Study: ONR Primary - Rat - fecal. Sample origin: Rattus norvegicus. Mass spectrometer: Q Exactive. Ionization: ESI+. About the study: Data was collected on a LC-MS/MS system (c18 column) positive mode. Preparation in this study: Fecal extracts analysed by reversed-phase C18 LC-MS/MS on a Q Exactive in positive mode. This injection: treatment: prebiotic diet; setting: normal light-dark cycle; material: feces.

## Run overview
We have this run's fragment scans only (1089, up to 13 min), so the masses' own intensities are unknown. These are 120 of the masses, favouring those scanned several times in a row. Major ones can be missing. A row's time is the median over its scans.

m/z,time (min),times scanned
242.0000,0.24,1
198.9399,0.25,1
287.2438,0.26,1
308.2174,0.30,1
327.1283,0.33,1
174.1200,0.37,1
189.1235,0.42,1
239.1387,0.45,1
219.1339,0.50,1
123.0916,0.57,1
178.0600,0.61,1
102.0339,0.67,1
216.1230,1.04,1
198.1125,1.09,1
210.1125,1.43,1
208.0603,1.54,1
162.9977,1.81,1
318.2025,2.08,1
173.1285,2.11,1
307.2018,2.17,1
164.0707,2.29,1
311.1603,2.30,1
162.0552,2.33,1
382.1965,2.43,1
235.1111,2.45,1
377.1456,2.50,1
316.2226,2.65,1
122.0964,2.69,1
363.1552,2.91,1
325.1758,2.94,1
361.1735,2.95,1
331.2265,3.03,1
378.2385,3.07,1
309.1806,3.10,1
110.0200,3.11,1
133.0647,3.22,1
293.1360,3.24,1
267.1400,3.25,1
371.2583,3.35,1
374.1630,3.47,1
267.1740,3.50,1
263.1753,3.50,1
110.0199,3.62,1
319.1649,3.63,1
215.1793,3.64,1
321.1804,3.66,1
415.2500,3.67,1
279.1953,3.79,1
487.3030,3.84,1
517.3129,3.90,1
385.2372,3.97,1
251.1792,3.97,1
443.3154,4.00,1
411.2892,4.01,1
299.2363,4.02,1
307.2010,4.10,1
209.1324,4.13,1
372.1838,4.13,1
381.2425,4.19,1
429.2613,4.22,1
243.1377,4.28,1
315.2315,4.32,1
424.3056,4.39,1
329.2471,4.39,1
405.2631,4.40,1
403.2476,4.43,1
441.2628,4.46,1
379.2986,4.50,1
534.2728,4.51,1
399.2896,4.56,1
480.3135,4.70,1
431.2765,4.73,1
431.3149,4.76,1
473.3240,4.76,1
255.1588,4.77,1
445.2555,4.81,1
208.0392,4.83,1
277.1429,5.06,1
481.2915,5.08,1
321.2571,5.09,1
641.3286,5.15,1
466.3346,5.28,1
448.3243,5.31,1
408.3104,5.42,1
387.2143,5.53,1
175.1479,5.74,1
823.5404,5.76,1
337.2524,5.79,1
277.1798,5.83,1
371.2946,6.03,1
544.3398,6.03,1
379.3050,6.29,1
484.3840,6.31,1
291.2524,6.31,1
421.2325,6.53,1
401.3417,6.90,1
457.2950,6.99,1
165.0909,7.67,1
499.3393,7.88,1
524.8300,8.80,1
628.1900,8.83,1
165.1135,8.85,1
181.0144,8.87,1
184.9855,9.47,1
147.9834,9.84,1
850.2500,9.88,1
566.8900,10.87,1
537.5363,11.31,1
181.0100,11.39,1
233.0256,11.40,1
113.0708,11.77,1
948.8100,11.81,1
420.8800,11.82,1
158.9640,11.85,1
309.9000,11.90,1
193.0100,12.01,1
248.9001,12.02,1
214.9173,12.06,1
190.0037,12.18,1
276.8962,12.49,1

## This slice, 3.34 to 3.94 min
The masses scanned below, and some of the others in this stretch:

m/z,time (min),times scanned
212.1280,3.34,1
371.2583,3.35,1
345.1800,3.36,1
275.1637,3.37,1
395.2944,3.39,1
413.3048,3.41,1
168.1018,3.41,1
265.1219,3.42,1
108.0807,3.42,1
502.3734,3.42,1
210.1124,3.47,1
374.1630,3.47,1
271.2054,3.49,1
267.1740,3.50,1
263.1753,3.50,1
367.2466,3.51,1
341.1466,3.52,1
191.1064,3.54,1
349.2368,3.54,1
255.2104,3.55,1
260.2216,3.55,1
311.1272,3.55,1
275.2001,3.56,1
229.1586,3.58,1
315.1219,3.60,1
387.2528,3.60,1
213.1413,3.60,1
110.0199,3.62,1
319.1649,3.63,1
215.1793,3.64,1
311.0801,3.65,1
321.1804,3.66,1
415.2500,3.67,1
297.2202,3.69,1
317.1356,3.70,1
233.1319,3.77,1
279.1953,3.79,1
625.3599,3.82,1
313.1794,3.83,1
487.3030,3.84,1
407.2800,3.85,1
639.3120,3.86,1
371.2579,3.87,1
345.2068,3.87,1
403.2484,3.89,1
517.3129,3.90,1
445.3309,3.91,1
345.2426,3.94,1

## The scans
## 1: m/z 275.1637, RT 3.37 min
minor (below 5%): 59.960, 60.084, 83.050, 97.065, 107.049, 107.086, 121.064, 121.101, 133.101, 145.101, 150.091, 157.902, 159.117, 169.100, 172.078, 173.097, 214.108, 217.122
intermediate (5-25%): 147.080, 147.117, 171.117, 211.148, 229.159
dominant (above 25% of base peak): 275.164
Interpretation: Composition C17H23O3+; not identified further.
Peak formulas, by exact mass:
  m/z 275.164 precursor
  m/z 229.159 C16H21O+ (loss of CH2O2)
  m/z 211.148 C16H19+ (loss of CH2O2 + H2O)
  m/z 173.097 C12H13O+ (loss of C5H10O2)
  m/z 171.117 C13H15+ (loss of C4H8O3)
  m/z 159.117 C12H15+ (loss of C5H8O3)
  m/z 147.117 C11H15+ (loss of C6H8O3)
  m/z 147.080 C10H11O+ (loss of C7H12O2)
  m/z 145.101 C11H13+ (loss of C6H10O3)
  m/z 133.101 C10H13+ (loss of C7H10O3)
  m/z 121.101 C9H13+ (loss of C8H10O3)
  m/z 121.064 C8H9O+ (loss of C9H14O2)
  m/z 107.086 C8H11+ (loss of C9H12O3)
  m/z 107.049 C7H7O+ (loss of C10H16O2)
  m/z 97.065 C6H9O+ (loss of C11H14O2)
  m/z 83.050 C5H7O+ (loss of C12H16O2)

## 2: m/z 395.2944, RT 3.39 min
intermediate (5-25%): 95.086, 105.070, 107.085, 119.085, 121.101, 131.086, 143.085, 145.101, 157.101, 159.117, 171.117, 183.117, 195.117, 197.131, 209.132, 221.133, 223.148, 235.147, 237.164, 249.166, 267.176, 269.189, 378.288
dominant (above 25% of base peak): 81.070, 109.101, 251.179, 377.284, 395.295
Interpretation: Composition C27H39O2+; not identified further. Likely class: Steroids and steroid derivatives.
Peak formulas, by exact mass:
  m/z 395.295 precursor
  m/z 377.284 C27H37O+ (loss of H2O)
  m/z 251.179 C19H23+ (loss of C8H16O2)
  m/z 237.164 C18H21+ (loss of C9H18O2)
  m/z 223.148 C17H19+ (loss of C10H20O2)
  m/z 221.133 C17H17+ (loss of C10H22O2)
  m/z 209.132 C16H17+ (loss of C11H22O2)
  m/z 195.117 C15H15+
  m/z 183.117 C14H15+
  m/z 171.117 C13H15+
  m/z 159.117 C12H15+
  m/z 157.101 C12H13+
  m/z 145.101 C11H13+
  m/z 143.085 C11H11+
  m/z 131.086 C10H11+
  m/z 121.101 C9H13+
  m/z 119.085 C9H11+
  m/z 109.101 C8H13+
  m/z 107.085 C8H11+
  m/z 105.070 C8H9+
  m/z 95.086 C7H11+
  m/z 81.070 C6H9+

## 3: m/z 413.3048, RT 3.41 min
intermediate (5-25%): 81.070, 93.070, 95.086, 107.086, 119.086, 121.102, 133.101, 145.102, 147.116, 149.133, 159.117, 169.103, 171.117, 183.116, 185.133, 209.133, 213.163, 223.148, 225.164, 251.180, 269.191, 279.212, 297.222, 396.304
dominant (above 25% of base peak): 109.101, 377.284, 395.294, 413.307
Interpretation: Composition C27H41O3+; not identified further. Likely class: Steroids and steroid derivatives.
Peak formulas, by exact mass:
  m/z 413.307 precursor
  m/z 395.294 C27H39O2+ (loss of H2O)
  m/z 377.284 C27H37O+ (loss of 2 H2O)
  m/z 297.222 C21H29O+ (loss of C6H12O2)
  m/z 279.212 C21H27+ (loss of C6H14O3)
  m/z 269.191 C19H25O+ (loss of C8H16O2)
  m/z 251.180 C19H23+ (loss of C8H18O3)
  m/z 225.164 C17H21+ (loss of C10H20O3)
  m/z 223.148 C17H19+ (loss of C10H22O3)
  m/z 213.163 C16H21+
  m/z 209.133 C16H17+
  m/z 185.133 C14H17+
  m/z 183.116 C14H15+
  m/z 171.117 C13H15+
  m/z 159.117 C12H15+
  m/z 149.133 C11H17+
  m/z 147.116 C11H15+
  m/z 145.102 C11H13+
  m/z 133.101 C10H13+
  m/z 121.102 C9H13+
  m/z 119.086 C9H11+
  m/z 109.101 C8H13+
  m/z 107.086 C8H11+
  m/z 95.086 C7H11+
  m/z 93.070 C7H9+
  m/z 81.070 C6H9+

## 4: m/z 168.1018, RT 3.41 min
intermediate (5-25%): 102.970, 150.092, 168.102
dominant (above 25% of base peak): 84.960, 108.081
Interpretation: C9H14NO2+; most likely C9H13NO2 as [M+H]+. No structure assigned.
Peak formulas, by exact mass:
  m/z 168.102 precursor
  m/z 150.092 C9H12NO+ (loss of H2O)
  m/z 108.081 C7H10N+ (loss of C2H4O2)

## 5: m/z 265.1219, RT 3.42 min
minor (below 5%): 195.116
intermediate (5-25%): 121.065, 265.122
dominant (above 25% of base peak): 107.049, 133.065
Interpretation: Composition C18H17O2+; not identified further.
Peak formulas, by exact mass:
  m/z 265.122 precursor
  m/z 195.116 C15H15+ (loss of C3H2O2)
  m/z 133.065 C9H9O+ (loss of C9H8O)
  m/z 121.065 C8H9O+ (loss of C10H8O)
  m/z 107.049 C7H7O+ (loss of C11H10O)

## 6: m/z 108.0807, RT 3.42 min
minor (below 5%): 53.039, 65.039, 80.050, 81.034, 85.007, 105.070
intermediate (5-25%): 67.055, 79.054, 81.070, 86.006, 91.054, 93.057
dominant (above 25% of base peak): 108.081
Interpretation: Composition C7H10N+; not identified further.
Peak formulas, by exact mass:
  m/z 108.081 precursor
  m/z 93.057 C6H7N+•
  m/z 91.054 C7H7+ (loss of NH3)
  m/z 81.070 C6H9+ (loss of HCN)
  m/z 80.050 C5H6N+ (loss of C2H4)
  m/z 79.054 C6H7+ (loss of CH3N)
  m/z 67.055 C5H7+ (loss of C2H3N)
  m/z 65.039 C5H5+ (loss of C2H5N)
  m/z 53.039 C4H5+ (loss of C3H5N)

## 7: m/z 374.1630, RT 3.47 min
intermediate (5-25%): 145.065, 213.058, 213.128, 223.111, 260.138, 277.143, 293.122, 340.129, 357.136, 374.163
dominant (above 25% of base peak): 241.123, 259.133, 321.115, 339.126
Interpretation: C17H28NO6S+; most likely C17H24O6S as [M+NH4]+. No structure assigned.
Peak formulas, by exact mass:
  m/z 374.163 precursor
  m/z 357.136 C17H25O6S+ (loss of NH3)
  m/z 339.126 C17H23O5S+ (loss of H2O + NH3)
  m/z 321.115 C17H21O4S+ (loss of 2 H2O + NH3)
  m/z 293.122 C16H21O3S+
  m/z 259.133 C16H19O3+
  m/z 241.123 C16H17O2+
  m/z 223.111 C16H15O+
  m/z 213.128 C15H17O+
  m/z 213.058 C10H13O3S+ (loss of C7H15NO3)
  m/z 145.065 C10H9O+

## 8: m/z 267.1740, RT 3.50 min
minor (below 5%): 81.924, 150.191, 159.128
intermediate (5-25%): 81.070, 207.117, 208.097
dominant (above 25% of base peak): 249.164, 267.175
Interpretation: Composition C19H23O+; not identified further.
Possible structures for C19H22O [M+H]+ (probability):
  Cc1ccc2c(c1)CCC1=C2CCC2(C)C1=CCC2O, p=6%
  CCC12CCC3=C(CCc4ccccc43)C1=CCC2O, p=4%
  none of these, p=90%
Peak formulas, by exact mass:
  m/z 267.175 precursor
  m/z 249.164 C19H21+ (loss of H2O)
  m/z 207.117 C16H15+ (loss of C3H8O)
  m/z 81.070 C6H9+ (loss of C13H14O)

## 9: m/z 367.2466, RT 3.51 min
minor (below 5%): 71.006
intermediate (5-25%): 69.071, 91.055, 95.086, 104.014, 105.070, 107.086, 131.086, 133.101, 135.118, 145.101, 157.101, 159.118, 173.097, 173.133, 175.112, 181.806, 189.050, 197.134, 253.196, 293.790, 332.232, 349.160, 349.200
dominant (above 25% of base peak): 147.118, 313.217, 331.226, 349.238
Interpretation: Composition C21H35O5+; not identified further. Likely class: Steroids and steroid derivatives.
Peak formulas, by exact mass:
  m/z 349.238 C21H33O4+ (loss of H2O)
  m/z 331.226 C21H31O3+ (loss of 2 H2O)
  m/z 313.217 C21H29O2+ (loss of 3 H2O)
  m/z 253.196 C19H25+
  m/z 175.112 C12H15O+ (loss of C9H20O4)
  m/z 173.133 C13H17+ (loss of C8H18O5)
  m/z 173.097 C12H13O+
  m/z 159.118 C12H15+
  m/z 157.101 C12H13+
  m/z 147.118 C11H15+
  m/z 145.101 C11H13+
  m/z 135.118 C10H15+
  m/z 133.101 C10H13+
  m/z 131.086 C10H11+
  m/z 107.086 C8H11+
  m/z 105.070 C8H9+
  m/z 95.086 C7H11+
  m/z 91.055 C7H7+
  m/z 69.071 C5H9+

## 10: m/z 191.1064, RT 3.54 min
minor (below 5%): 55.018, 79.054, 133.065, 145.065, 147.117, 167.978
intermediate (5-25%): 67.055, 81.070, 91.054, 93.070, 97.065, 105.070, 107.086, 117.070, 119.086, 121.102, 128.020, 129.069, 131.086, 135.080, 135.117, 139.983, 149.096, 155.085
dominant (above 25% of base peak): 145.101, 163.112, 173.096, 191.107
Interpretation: Composition C12H15O2+; not identified further.
Peak formulas, by exact mass:
  m/z 191.107 precursor
  m/z 173.096 C12H13O+ (loss of H2O)
  m/z 163.112 C11H15O+ (loss of CO)
  m/z 155.085 C12H11+ (loss of 2 H2O)
  m/z 149.096 C10H13O+ (loss of C2H2O)
  m/z 147.117 C11H15+ (loss of CO2)
  m/z 145.101 C11H13+ (loss of CH2O2)
  m/z 145.065 C10H9O+ (loss of C2H6O)
  m/z 135.117 C10H15+ (loss of C2O2)
  m/z 135.080 C9H11O+ (loss of C3H4O)
  m/z 133.065 C9H9O+ (loss of C3H6O)
  m/z 131.086 C10H11+ (loss of C2H4O2)
  m/z 129.069 C10H9+ (loss of C2H6O2)
  m/z 121.102 C9H13+ (loss of C3H2O2)
  m/z 119.086 C9H11+ (loss of C3H4O2)
  m/z 117.070 C9H9+ (loss of C3H6O2)
  m/z 107.086 C8H11+ (loss of C4H4O2)
  m/z 105.070 C8H9+ (loss of C4H6O2)
  m/z 97.065 C6H9O+ (loss of C6H6O)
  m/z 93.070 C7H9+ (loss of C5H6O2)
  m/z 91.054 C7H7+ (loss of C5H8O2)
  m/z 81.070 C6H9+ (loss of C6H6O2)
  m/z 79.054 C6H7+ (loss of C6H8O2)
  m/z 67.055 C5H7+ (loss of C7H8O2)
  m/z 55.018 C3H3O+ (loss of C9H12O)

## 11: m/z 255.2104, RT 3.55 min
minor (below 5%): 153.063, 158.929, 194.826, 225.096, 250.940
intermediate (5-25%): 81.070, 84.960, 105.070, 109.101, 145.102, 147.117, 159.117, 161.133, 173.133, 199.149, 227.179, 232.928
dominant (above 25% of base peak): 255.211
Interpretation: Composition C19H27+; not identified further.
Peak formulas, by exact mass:
  m/z 255.211 precursor
  m/z 199.149 C15H19+ (loss of C4H8)
  m/z 173.133 C13H17+ (loss of C6H10)
  m/z 161.133 C12H17+ (loss of C7H10)
  m/z 159.117 C12H15+ (loss of C7H12)
  m/z 147.117 C11H15+ (loss of C8H12)
  m/z 145.102 C11H13+ (loss of C8H14)
  m/z 109.101 C8H13+ (loss of C11H14)
  m/z 105.070 C8H9+ (loss of C11H18)
  m/z 81.070 C6H9+ (loss of C13H18)

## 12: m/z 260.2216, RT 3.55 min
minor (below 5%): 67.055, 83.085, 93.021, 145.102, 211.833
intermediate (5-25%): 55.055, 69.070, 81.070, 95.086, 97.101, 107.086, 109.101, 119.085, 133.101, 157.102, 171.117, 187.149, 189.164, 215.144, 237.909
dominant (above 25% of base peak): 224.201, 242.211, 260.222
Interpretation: C14H30NO3+; most likely C14H29NO3 as [M+H]+. No structure assigned. Likely class: Fatty Acyls.
Peak formulas, by exact mass:
  m/z 260.222 precursor
  m/z 242.211 C14H28NO2+ (loss of H2O)
  m/z 224.201 C14H26NO+ (loss of 2 H2O)
  m/z 189.164 C14H21+
  m/z 133.101 C10H13+
  m/z 119.085 C9H11+
  m/z 109.101 C8H13+
  m/z 107.086 C8H11+
  m/z 97.101 C7H13+ (loss of C7H17NO3)
  m/z 95.086 C7H11+
  m/z 83.085 C6H11+ (loss of C8H19NO3)
  m/z 81.070 C6H9+
  m/z 69.070 C5H9+ (loss of C9H21NO3)
  m/z 67.055 C5H7+
  m/z 55.055 C4H7+

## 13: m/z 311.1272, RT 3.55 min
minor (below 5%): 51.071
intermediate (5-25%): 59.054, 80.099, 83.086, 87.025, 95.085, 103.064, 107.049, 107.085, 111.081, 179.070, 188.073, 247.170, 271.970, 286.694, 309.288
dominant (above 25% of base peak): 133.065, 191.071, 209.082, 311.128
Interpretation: Composition C19H19O4+; not identified further.
Peak formulas, by exact mass:
  m/z 311.128 precursor
  m/z 209.082 C11H13O4+ (loss of C8H6)
  m/z 191.071 C11H11O3+ (loss of C8H8O)
  m/z 179.070 C10H11O3+ (loss of C9H8O)
  m/z 133.065 C9H9O+ (loss of C10H10O3)
  m/z 111.081 C7H11O+
  m/z 107.085 C8H11+
  m/z 107.049 C7H7O+
  m/z 95.085 C7H11+
  m/z 83.086 C6H11+

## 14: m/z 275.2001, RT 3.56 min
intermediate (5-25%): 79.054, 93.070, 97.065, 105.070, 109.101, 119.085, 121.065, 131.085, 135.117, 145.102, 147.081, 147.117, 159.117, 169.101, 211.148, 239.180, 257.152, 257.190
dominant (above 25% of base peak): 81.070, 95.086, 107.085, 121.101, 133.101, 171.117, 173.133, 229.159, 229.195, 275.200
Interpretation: Composition C18H27O2+; not identified further.
Peak formulas, by exact mass:
  m/z 275.200 precursor
  m/z 257.190 C18H25O+ (loss of H2O)
  m/z 239.180 C18H23+ (loss of 2 H2O)
  m/z 229.195 C17H25+ (loss of CH2O2)
  m/z 229.159 C16H21O+ (loss of C2H6O)
  m/z 211.148 C16H19+
  m/z 173.133 C13H17+ (loss of C5H10O2)
  m/z 171.117 C13H15+ (loss of C5H12O2)
  m/z 159.117 C12H15+ (loss of C6H12O2)
  m/z 147.117 C11H15+ (loss of C7H12O2)
  m/z 147.081 C10H11O+ (loss of C8H16O)
  m/z 145.102 C11H13+ (loss of C7H14O2)
  m/z 135.117 C10H15+ (loss of C8H12O2)
  m/z 133.101 C10H13+ (loss of C8H14O2)
  m/z 131.085 C10H11+ (loss of C8H16O2)
  m/z 121.101 C9H13+ (loss of C9H14O2)
  m/z 121.065 C8H9O+ (loss of C10H18O)
  m/z 119.085 C9H11+ (loss of C9H16O2)
  m/z 109.101 C8H13+ (loss of C10H14O2)
  m/z 107.085 C8H11+ (loss of C10H16O2)
  m/z 105.070 C8H9+ (loss of C10H18O2)
  m/z 97.065 C6H9O+ (loss of C12H18O)
  m/z 95.086 C7H11+ (loss of C11H16O2)
  m/z 93.070 C7H9+ (loss of C11H18O2)
  m/z 81.070 C6H9+ (loss of C12H18O2)
  m/z 79.054 C6H7+ (loss of C12H20O2)

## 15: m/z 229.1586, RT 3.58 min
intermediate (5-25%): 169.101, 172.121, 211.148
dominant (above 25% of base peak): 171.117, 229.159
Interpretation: Composition C16H21O+; not identified further.
Peak formulas, by exact mass:
  m/z 229.159 precursor
  m/z 211.148 C16H19+ (loss of H2O)
  m/z 171.117 C13H15+ (loss of C3H6O)
  m/z 169.101 C13H13+ (loss of C3H8O)

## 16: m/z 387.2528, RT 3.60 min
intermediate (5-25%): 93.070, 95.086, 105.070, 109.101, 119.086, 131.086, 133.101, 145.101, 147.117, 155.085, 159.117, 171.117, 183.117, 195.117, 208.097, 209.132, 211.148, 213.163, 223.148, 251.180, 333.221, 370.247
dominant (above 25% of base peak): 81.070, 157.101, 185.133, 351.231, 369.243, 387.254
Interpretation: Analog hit: cholic acid | CC(CCC(=O)O)C1CCC2C3C(O)CC4CC(O)CCC4(C)C3CC(O)C12C | [M+H-H2O]+ | delta -4.0313 | -H4. Ion formula C24H35O4+. The scaffold is a hypothesis.
Peak formulas, by exact mass:
  m/z 387.254 precursor
  m/z 369.243 C24H33O3+ (loss of H2O)
  m/z 351.231 C24H31O2+ (loss of 2 H2O)
  m/z 333.221 C24H29O+ (loss of 3 H2O)
  m/z 223.148 C17H19+ (loss of C7H16O4)
  m/z 213.163 C16H21+ (loss of C8H14O4)
  m/z 211.148 C16H19+ (loss of C8H16O4)
  m/z 209.132 C16H17+ (loss of C8H18O4)
  m/z 195.117 C15H15+ (loss of C9H20O4)
  m/z 185.133 C14H17+
  m/z 183.117 C14H15+
  m/z 171.117 C13H15+
  m/z 159.117 C12H15+
  m/z 157.101 C12H13+
  m/z 155.085 C12H11+
  m/z 147.117 C11H15+
  m/z 145.101 C11H13+
  m/z 133.101 C10H13+
  m/z 131.086 C10H11+
  m/z 119.086 C9H11+
  m/z 109.101 C8H13+
  m/z 105.070 C8H9+
  m/z 95.086 C7H11+
  m/z 93.070 C7H9+
  m/z 81.070 C6H9+

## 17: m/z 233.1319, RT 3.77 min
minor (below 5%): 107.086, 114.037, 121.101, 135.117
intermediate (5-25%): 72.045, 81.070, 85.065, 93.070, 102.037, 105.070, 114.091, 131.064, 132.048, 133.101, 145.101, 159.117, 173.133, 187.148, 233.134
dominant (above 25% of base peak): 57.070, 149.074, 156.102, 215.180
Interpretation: C10H21N2O2S+; most likely C10H20N2O2S as [M+H]+. No structure assigned. Likely class: Carboxylic acids and derivatives.
Possible structures for C10H20N2O2S [M+H]+ (probability):
  CCC(C)C(=O)NCCC(=O)NCCS (in silico), p=15%
  none of these, p=85%
Peak formulas, by exact mass:
  m/z 233.134 precursor
  m/z 156.102 C8H14NO2+ (loss of C2H7NS)
  m/z 149.074 C5H13N2OS+ (loss of C5H8O)
  m/z 135.117 C10H15+
  m/z 133.101 C10H13+
  m/z 132.048 C5H10NOS+ (loss of C5H11NO)
  m/z 131.064 C5H11N2S+ (loss of C5H10O2)
  m/z 121.101 C9H13+
  m/z 114.091 C6H12NO+ (loss of C4H9NOS)
  m/z 114.037 C5H8NS+ (loss of C5H13NO2)
  m/z 107.086 C8H11+
  m/z 105.070 C8H9+
  m/z 102.037 C4H8NS+ (loss of C6H13NO2)
  m/z 93.070 C7H9+
  m/z 85.065 C5H9O+ (loss of C5H12N2OS)
  m/z 81.070 C6H9+ (loss of C4H12N2O2S)
  m/z 72.045 C3H6NO+ (loss of C7H15NOS)
  m/z 57.070 C4H9+ (loss of C6H12N2O2S)

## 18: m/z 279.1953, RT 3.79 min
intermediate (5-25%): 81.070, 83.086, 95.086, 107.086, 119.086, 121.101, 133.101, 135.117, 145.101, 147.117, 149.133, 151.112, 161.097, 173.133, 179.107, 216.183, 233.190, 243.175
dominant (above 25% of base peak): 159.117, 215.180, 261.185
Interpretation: Level 3: related to the [M+H]+ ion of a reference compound, CC(C)=CCCC(C)C1CCC(C)C12CC=C(C(=O)O)C(O)C2, with -C3H6 (-42.0470 Da). Formula C17H26O3, [M+H]+. The link is tentative.
Peak formulas, by exact mass:
  m/z 261.185 C17H25O2+ (loss of H2O)
  m/z 243.175 C17H23O+ (loss of 2 H2O)
  m/z 215.180 C16H23+ (loss of CH2O2 + H2O)
  m/z 179.107 C11H15O2+ (loss of C6H12O)
  m/z 173.133 C13H17+ (loss of C4H10O3)
  m/z 159.117 C12H15+ (loss of C5H12O3)
  m/z 149.133 C11H17+ (loss of C6H10O3)
  m/z 147.117 C11H15+ (loss of C6H12O3)
  m/z 145.101 C11H13+ (loss of C6H14O3)
  m/z 135.117 C10H15+ (loss of C7H12O3)
  m/z 133.101 C10H13+ (loss of C7H14O3)
  m/z 121.101 C9H13+ (loss of C8H14O3)
  m/z 119.086 C9H11+ (loss of C8H16O3)
  m/z 107.086 C8H11+ (loss of C9H16O3)
  m/z 95.086 C7H11+ (loss of C10H16O3)
  m/z 83.086 C6H11+ (loss of C11H16O3)
  m/z 81.070 C6H9+ (loss of C11H18O3)

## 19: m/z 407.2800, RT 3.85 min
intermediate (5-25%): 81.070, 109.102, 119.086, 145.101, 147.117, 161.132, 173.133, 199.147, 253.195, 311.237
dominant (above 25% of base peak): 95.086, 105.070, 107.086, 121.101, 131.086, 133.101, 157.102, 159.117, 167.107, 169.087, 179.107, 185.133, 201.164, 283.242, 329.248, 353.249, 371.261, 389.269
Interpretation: C24H39O5+; most likely C24H38O5 as [M+H]+. No structure assigned. Likely class: Steroids and steroid derivatives.
Peak formulas, by exact mass:
  m/z 389.269 C24H37O4+ (loss of H2O)
  m/z 353.249 C24H33O2+ (loss of 3 H2O)
  m/z 329.248 C22H33O2+ (loss of C2H6O3)
  m/z 311.237 C22H31O+
  m/z 283.242 C21H31+ (loss of C3H8O5)
  m/z 201.164 C15H21+
  m/z 185.133 C14H17+
  m/z 179.107 C11H15O2+
  m/z 173.133 C13H17+
  m/z 169.087 C9H13O3+
  m/z 167.107 C10H15O2+
  m/z 161.132 C12H17+
  m/z 159.117 C12H15+
  m/z 157.102 C12H13+
  m/z 147.117 C11H15+
  m/z 145.101 C11H13+
  m/z 133.101 C10H13+
  m/z 131.086 C10H11+
  m/z 121.101 C9H13+
  m/z 119.086 C9H11+
  m/z 109.102 C8H13+
  m/z 107.086 C8H11+
  m/z 105.070 C8H9+
  m/z 95.086 C7H11+
  m/z 81.070 C6H9+

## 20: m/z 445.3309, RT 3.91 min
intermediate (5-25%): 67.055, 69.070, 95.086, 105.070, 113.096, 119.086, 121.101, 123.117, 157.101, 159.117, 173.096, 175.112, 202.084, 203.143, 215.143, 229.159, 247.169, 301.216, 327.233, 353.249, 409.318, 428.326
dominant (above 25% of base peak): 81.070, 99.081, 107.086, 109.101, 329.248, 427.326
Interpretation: C28H45O4+; most likely C28H44O4 as [M+H]+. No structure assigned. Likely class: Steroids and steroid derivatives.
Peak formulas, by exact mass:
  m/z 329.248 C22H33O2+ (loss of C6H12O2)
  m/z 327.233 C22H31O2+ (loss of C6H14O2)
  m/z 301.216 C20H29O2+ (loss of C8H16O2)
  m/z 247.169 C16H23O2+ (loss of C12H22O2)
  m/z 229.159 C16H21O+
  m/z 215.143 C15H19O+
  m/z 203.143 C14H19O+
  m/z 175.112 C12H15O+
  m/z 173.096 C12H13O+
  m/z 159.117 C12H15+
  m/z 157.101 C12H13+
  m/z 123.117 C9H15+
  m/z 121.101 C9H13+
  m/z 119.086 C9H11+
  m/z 113.096 C7H13O+
  m/z 109.101 C8H13+
  m/z 107.086 C8H11+
  m/z 105.070 C8H9+
  m/z 99.081 C6H11O+
  m/z 95.086 C7H11+
  m/z 81.070 C6H9+
  m/z 69.070 C5H9+
  m/z 67.055 C5H7+

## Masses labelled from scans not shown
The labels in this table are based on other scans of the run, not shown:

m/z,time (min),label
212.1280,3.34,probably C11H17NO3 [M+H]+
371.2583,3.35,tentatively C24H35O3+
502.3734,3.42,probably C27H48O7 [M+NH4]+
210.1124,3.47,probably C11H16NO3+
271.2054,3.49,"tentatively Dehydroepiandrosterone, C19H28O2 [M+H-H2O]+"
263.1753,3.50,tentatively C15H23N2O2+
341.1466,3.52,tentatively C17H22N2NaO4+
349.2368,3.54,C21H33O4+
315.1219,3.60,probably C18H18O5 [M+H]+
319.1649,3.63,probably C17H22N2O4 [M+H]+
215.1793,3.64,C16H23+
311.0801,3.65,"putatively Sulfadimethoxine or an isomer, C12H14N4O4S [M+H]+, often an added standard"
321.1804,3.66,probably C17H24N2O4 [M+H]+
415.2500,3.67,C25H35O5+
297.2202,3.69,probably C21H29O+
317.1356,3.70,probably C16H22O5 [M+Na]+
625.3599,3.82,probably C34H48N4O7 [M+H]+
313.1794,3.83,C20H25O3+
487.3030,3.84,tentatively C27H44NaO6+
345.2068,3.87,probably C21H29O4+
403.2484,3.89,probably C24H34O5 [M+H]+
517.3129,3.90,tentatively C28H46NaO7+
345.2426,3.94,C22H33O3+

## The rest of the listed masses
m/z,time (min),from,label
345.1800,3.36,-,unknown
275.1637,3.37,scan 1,C17H23O3+
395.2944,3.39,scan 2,C27H39O2+
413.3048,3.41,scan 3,C27H41O3+
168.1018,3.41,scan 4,probably C9H13NO2 [M+H]+
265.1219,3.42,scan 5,C18H17O2+
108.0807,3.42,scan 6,C7H10N+
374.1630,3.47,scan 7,probably C17H24O6S [M+NH4]+
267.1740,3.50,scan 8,C19H23O+
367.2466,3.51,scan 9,C21H35O5+
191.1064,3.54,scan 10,C12H15O2+
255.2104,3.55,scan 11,C19H27+
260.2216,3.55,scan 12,probably C14H29NO3 [M+H]+
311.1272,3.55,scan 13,C19H19O4+
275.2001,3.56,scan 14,C18H27O2+
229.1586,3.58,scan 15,C16H21O+
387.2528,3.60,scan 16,C24H35O4+
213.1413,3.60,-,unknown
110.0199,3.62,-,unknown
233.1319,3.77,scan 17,probably C10H20N2O2S [M+H]+
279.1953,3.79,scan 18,probably C17H26O3 [M+H]+
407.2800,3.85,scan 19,probably C24H38O5 [M+H]+
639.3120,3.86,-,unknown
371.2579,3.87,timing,probably [M+H-2H2O]+ of the molecule that gives 407.2800 (C24H38O5)
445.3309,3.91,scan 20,probably C28H44O4 [M+H]+

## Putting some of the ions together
- At 3.85 min, 2 masses probably come from one molecule, C24H38O5: 407.2800 [M+H]+ and 371.2579 [M+H-2H2O]+.